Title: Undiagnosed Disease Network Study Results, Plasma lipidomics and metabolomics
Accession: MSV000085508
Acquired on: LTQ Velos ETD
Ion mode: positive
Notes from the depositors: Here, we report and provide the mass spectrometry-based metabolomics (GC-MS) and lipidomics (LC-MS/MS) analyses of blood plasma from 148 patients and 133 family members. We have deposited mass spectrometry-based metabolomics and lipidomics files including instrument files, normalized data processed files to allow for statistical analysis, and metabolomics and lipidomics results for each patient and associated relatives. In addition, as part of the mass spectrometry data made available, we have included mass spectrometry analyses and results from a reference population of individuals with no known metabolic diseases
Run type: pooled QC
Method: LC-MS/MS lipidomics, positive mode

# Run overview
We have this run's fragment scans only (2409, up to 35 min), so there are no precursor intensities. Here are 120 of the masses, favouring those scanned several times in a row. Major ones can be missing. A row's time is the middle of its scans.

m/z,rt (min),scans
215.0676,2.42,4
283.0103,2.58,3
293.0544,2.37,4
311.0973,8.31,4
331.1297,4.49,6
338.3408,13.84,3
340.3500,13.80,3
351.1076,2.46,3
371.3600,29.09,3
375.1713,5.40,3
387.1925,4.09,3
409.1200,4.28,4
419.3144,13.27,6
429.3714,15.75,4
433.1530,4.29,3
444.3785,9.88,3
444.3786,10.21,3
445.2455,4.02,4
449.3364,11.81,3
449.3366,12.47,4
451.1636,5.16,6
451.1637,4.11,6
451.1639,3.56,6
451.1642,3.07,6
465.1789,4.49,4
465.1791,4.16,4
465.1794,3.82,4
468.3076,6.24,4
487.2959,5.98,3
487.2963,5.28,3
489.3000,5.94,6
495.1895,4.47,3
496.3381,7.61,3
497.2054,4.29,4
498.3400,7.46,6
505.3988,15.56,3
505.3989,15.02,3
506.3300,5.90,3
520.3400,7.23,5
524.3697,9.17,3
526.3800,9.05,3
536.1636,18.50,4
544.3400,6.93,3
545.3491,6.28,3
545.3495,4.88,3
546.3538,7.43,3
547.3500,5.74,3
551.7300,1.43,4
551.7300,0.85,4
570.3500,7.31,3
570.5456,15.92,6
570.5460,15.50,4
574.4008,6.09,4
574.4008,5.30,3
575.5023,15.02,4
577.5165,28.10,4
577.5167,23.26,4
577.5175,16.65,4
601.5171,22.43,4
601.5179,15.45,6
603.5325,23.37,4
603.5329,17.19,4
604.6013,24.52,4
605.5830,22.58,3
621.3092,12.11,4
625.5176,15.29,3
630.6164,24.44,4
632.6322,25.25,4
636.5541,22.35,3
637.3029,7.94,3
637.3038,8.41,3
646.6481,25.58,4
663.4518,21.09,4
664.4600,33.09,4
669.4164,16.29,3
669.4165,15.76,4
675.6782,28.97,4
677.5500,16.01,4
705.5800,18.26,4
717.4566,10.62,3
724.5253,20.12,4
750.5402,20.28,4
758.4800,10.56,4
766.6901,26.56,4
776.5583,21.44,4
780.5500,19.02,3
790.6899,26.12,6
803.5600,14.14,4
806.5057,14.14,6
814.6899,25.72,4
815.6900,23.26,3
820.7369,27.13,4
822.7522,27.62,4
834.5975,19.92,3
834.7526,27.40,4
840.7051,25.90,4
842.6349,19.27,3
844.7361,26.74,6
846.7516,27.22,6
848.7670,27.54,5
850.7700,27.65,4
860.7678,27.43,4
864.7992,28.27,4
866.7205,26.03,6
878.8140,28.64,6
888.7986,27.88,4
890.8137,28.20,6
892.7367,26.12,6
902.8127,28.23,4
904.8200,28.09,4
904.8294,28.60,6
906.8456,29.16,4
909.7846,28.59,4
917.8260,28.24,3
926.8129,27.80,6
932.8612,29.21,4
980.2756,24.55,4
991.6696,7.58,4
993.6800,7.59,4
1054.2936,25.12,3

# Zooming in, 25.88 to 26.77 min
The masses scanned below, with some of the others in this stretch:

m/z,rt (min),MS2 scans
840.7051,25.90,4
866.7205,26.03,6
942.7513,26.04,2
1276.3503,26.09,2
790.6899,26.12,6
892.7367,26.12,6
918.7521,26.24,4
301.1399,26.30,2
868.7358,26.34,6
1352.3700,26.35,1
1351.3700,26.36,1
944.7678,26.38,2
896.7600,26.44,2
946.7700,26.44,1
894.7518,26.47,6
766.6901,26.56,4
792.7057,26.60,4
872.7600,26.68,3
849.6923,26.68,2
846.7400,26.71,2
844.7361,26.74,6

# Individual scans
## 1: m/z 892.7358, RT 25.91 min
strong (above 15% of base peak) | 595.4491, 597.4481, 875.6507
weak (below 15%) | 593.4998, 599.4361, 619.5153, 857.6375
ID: Best ion formula, uncertain: C57H98NO6+. Some main peaks are unassigned, so the spectrum may be mixed.

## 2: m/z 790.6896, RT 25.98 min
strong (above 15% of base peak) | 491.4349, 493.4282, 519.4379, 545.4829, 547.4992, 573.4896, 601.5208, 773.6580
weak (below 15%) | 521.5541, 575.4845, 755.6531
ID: The ion is C49H92NO6+.

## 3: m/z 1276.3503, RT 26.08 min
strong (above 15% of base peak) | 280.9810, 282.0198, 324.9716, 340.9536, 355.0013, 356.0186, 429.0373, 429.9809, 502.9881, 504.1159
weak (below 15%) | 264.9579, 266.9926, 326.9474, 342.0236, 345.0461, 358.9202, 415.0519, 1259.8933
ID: Reads as siloxane background ion. A better scan would help confirm this. Confidence 0.93.

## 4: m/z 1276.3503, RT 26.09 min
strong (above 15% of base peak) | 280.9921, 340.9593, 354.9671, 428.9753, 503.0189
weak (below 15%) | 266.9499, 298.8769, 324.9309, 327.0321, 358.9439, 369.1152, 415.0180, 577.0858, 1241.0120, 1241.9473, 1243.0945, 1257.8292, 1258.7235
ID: Reads as siloxane background ion. A better scan would help confirm this. Confidence 0.93.

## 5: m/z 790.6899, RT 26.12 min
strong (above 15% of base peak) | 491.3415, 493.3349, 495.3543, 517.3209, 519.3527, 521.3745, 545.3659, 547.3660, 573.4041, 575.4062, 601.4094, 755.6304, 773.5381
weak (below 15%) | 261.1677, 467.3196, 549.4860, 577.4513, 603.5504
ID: The ion is C49H92NO6+. A better scan would help confirm this. Some main peaks are unassigned, so the spectrum may be mixed.

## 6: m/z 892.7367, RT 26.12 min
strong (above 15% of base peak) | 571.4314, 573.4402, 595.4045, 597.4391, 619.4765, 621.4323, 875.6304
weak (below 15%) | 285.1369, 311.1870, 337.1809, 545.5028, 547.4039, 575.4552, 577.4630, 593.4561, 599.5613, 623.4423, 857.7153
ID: The ion is C57H98NO6+. A better scan would help confirm this.

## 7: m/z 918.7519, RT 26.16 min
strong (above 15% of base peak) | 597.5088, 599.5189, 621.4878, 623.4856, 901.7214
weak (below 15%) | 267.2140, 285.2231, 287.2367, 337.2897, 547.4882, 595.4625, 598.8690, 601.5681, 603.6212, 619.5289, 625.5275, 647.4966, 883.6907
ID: Best ion formula, uncertain: C59H100NO6+. Confidence 0.86. Class: Glycerolipids.
Peak formulas, by exact mass:
- 337.2897 C25H37+
- 597.5088 C36H69O6+
- 599.5189 C43H67O+
- 601.5681 C44H73+
- 619.5289 C39H71O5+
- 621.4878 C41H65O4+

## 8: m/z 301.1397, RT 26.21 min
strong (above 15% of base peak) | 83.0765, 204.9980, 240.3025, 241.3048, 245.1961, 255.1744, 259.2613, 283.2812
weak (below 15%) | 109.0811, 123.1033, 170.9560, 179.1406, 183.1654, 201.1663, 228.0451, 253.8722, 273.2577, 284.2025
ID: Best ion formula, uncertain: C16H22NaO4+. A better scan would help confirm this.

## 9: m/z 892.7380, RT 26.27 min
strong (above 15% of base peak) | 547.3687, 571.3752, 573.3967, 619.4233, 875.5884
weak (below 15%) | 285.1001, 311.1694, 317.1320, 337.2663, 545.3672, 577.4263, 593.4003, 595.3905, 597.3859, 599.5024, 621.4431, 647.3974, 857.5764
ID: Best ion formula, uncertain: C57H98NO6+. Some main peaks are unassigned, so the spectrum may be mixed.

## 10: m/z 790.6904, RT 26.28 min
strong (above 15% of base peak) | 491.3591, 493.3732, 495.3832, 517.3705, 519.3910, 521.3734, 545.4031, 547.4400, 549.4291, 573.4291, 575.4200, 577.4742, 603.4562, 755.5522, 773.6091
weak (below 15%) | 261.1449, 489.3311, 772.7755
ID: The ion is C49H92NO6+. A better scan would help confirm this. Some main peaks are unassigned, so the spectrum may be mixed.

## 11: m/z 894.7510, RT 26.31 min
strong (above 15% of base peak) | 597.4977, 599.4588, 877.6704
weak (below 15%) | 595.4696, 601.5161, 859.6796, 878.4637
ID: Best ion formula, uncertain: C57H100NO6+. Some main peaks are unassigned, so the spectrum may be mixed.

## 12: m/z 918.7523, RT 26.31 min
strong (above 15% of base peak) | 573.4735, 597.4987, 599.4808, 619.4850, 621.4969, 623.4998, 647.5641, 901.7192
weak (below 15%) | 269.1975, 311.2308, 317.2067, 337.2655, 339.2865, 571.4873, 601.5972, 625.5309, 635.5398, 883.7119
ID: The ion is C59H100NO6+. A better scan would help confirm this.

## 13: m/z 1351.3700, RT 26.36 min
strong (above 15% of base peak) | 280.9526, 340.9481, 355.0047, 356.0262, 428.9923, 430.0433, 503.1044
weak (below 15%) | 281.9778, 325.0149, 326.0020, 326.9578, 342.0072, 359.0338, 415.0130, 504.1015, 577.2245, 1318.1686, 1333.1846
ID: Reads as siloxane background ion. A better scan would help confirm this. Confidence 0.93.

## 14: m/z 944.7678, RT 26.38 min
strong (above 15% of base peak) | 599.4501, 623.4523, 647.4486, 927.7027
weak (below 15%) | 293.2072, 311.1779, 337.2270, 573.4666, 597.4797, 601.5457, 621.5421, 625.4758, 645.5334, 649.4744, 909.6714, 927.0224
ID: Best ion formula, uncertain: C61H102NO6+.

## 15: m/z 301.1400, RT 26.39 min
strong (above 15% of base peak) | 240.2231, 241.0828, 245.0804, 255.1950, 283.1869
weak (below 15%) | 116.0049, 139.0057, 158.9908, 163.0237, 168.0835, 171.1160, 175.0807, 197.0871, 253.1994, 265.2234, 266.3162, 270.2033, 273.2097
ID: Best ion formula, uncertain: C16H22NaO4+. A better scan would help confirm this.

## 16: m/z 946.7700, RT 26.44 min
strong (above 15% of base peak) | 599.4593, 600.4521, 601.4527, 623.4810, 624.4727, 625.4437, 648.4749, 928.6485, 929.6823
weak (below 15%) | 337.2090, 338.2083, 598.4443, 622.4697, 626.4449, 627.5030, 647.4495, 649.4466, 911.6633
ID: Best ion formula, uncertain: C61H102NO6+.

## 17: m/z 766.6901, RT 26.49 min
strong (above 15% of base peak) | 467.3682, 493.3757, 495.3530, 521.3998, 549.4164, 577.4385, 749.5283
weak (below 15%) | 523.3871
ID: The ion is C47H92NO6+. A better scan would help confirm this. Some main peaks are unassigned, so the spectrum may be mixed.

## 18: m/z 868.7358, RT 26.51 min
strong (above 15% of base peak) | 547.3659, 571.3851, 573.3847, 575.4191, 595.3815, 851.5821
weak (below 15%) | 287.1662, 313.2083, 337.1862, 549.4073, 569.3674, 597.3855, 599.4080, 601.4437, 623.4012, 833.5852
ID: Best ion formula, uncertain: C55H98NO6+. Some main peaks are unassigned, so the spectrum may be mixed.

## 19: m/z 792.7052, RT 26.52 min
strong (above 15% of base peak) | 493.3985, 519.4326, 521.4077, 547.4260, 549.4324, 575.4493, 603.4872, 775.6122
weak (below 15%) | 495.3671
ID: Best ion formula, uncertain: C49H94NO6+. Some main peaks are unassigned, so the spectrum may be mixed.

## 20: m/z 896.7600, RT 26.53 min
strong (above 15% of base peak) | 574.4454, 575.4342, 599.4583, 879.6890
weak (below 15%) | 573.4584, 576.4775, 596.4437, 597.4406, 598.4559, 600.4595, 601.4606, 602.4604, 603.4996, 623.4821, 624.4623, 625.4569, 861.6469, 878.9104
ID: Best ion formula, uncertain: C57H100NO6+. What was isolated is the M+2 isotope of that ion.

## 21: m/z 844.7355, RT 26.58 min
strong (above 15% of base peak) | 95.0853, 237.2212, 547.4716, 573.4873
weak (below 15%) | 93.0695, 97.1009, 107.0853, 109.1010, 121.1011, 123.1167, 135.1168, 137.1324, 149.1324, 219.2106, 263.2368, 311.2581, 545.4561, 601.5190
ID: Lipid: TG 50:4 (C53H94O6, [M+NH4]+). Sum composition; the individual chains are not resolved.
Peak formulas, by exact mass:
- 93.0695 C7H9+
- 95.0853 C7H11+
- 97.1009 C7H13+
- 109.1010 C8H13+
- 121.1011 C9H13+
- 123.1167 C9H15+
- 135.1168 C10H15+
- 137.1324 C10H17+
- 149.1324 C11H17+
- 219.2106 C16H27+
- 237.2212 C16H29O+
- 263.2368 C18H31O+
- 311.2581 C19H35O3+
- 545.4561 C35H61O4+
- 547.4716 C35H63O4+
- 573.4873 C37H65O4+
- 601.5190 C39H69O4+

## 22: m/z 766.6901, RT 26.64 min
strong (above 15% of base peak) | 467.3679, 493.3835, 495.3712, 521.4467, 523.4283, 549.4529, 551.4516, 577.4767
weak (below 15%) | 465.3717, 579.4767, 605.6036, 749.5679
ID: Best ion formula, uncertain: C47H92NO6+. A better scan would help confirm this. Some main peaks are unassigned, so the spectrum may be mixed.

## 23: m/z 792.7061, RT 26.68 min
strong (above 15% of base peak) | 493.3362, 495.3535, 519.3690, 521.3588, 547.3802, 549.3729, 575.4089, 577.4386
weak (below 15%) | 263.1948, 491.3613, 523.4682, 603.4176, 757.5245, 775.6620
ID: Best ion formula, uncertain: C49H94NO6+. Some main peaks are unassigned, so the spectrum may be mixed.

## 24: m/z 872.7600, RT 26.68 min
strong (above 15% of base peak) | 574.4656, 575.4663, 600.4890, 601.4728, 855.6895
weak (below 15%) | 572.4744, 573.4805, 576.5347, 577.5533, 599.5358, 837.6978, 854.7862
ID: Best ion formula, uncertain: C55H100NO6+. What was isolated is the M+2 isotope of that ion.

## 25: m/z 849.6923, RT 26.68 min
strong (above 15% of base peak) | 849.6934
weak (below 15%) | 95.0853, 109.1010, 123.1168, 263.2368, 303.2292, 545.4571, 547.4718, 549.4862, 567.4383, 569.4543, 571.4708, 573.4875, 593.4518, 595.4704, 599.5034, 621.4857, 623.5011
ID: Comes out with scan 21, and the two masses fit one molecule, C53H94O6, as [M+NH4]+ there and [M+Na]+ here. So this ion is probably C53H94NaO6+.
Peak formulas, by exact mass:
- 95.0853 C7H11+
- 109.1010 C8H13+
- 123.1168 C9H15+
- 263.2368 C18H31O+
- 303.2292 C18H32NaO2+
- 545.4571 C35H61O4+
- 547.4718 C35H63O4+
- 573.4875 C37H65O4+
- 593.4518 C37H62NaO4+
- 599.5034 C39H67O4+
- 621.4857 C39H66NaO4+
- 849.6934 C53H94NaO6+ precursor

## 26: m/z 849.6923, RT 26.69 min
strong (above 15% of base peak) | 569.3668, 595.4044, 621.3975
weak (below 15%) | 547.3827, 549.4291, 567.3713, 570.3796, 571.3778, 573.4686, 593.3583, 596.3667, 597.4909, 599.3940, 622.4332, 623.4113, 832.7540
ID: Comes out with scan 21, and the two masses fit one molecule, C53H94O6, as [M+NH4]+ there and [M+Na]+ here. The ion is then C53H94NaO6+.

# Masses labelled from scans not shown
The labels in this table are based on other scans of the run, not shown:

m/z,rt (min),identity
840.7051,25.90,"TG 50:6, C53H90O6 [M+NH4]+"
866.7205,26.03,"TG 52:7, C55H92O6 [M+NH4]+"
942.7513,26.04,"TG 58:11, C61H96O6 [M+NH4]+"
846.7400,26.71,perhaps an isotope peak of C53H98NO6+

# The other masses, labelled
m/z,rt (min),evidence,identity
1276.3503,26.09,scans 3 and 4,probably a siloxane background ion
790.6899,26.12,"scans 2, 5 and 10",probably C49H92NO6+
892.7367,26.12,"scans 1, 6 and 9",tentatively C57H98NO6+ (the spectrum may be mixed)
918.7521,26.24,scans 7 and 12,tentatively C59H100NO6+
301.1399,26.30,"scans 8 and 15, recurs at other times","tentatively C16H22NaO4+ (perhaps background, or a peak's tail)"
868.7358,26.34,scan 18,tentatively C55H98NO6+ (the spectrum may be mixed)
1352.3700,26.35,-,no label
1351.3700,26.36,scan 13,probably a siloxane background ion
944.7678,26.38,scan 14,tentatively C61H102NO6+
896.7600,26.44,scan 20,perhaps an isotope peak of C57H100NO6+
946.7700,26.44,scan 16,perhaps an isotope peak of C61H102NO6+
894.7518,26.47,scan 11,tentatively C57H100NO6+ (the spectrum may be mixed)
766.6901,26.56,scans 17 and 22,probably C47H92NO6+ (the spectrum may be mixed)
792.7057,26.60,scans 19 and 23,tentatively C49H94NO6+ (the spectrum may be mixed)
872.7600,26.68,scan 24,perhaps an isotope peak of C55H100NO6+
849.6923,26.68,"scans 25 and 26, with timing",probably [M+Na]+ of the molecule that gives 844.7361 (TG 50:4)
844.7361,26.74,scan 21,"TG 50:4, C53H94O6 [M+NH4]+"

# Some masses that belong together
- At 26.74 min, 2 masses probably come from one molecule, TG 50:4 (C53H94O6): 844.7361 [M+NH4]+ and 849.6923 [M+Na]+.